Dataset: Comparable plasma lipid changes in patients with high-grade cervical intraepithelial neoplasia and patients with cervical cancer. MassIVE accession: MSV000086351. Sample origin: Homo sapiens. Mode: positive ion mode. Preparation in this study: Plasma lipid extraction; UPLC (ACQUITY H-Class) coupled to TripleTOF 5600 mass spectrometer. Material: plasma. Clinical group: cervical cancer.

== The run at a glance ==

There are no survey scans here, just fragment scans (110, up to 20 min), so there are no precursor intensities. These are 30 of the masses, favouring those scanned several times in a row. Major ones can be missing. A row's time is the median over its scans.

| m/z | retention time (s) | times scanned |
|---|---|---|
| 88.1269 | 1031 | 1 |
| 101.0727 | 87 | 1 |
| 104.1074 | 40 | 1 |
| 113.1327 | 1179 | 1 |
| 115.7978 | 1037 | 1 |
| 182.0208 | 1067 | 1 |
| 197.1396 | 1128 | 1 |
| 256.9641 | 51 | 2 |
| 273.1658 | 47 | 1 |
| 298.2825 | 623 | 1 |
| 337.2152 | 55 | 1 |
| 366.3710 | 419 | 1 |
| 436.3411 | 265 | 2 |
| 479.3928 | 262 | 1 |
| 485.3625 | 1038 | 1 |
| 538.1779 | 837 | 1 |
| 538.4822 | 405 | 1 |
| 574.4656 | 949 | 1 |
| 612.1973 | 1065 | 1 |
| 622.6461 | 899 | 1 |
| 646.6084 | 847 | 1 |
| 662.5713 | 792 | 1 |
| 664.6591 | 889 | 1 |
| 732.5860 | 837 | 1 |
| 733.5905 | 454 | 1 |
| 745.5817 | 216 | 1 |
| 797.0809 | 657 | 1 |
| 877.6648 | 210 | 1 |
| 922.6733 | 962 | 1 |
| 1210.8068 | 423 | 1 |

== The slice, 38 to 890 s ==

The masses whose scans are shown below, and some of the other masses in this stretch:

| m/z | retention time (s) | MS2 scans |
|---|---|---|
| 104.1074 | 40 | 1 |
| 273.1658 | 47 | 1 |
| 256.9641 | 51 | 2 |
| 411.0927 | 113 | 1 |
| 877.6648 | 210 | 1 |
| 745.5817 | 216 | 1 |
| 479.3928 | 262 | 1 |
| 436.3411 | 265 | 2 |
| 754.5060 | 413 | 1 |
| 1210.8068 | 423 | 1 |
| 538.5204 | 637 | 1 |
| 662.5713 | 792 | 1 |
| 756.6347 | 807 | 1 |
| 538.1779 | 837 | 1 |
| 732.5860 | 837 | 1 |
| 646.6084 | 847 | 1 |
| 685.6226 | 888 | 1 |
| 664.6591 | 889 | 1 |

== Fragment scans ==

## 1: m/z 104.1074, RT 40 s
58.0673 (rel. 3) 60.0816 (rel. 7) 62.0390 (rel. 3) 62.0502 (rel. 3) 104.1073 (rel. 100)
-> Best ion formula, uncertain: C5H14NO+.

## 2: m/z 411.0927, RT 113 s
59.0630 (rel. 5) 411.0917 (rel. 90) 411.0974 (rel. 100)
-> Best ion formula, uncertain: C18H24BrN2O4+. This scan alone may not settle the call.

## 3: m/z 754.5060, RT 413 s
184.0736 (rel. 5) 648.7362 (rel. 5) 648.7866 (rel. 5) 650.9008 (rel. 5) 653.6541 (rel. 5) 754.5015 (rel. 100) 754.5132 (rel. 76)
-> A weak lead: PS O-35:5, C41H72NO9P, [M+H]+.

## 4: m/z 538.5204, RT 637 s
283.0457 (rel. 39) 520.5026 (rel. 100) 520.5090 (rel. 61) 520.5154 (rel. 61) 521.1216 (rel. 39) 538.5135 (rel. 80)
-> Best ion formula, uncertain: C34H68NO3+.

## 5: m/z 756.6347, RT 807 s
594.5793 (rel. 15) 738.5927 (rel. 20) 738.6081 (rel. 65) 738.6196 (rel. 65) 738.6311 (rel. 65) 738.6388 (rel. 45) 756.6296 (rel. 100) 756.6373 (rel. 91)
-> Best ion formula, uncertain: C44H86NO8+. This scan alone may not settle the call.

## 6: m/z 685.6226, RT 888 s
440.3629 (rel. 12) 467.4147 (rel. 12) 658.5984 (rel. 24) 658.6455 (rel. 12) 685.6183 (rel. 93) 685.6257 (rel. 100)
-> Best ion formula, uncertain: C41H82NO6+. What was isolated is the M+1 isotope of that ion.

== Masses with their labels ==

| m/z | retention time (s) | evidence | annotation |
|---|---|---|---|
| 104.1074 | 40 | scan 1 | tentatively C5H14NO+ |
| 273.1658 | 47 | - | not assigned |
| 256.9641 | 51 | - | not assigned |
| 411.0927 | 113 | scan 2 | tentatively C18H24BrN2O4+ |
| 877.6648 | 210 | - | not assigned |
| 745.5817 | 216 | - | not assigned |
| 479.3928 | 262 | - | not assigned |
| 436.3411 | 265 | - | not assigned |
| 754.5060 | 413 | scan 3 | tentatively PS O-35:5, C41H72NO9P [M+H]+ |
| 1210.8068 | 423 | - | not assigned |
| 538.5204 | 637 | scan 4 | tentatively C34H68NO3+ |
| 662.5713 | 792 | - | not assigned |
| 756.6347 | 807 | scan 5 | tentatively C44H86NO8+ |
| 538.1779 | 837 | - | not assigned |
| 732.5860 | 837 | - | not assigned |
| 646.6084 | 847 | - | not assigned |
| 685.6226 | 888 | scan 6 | perhaps an isotope peak of C41H82NO6+ |
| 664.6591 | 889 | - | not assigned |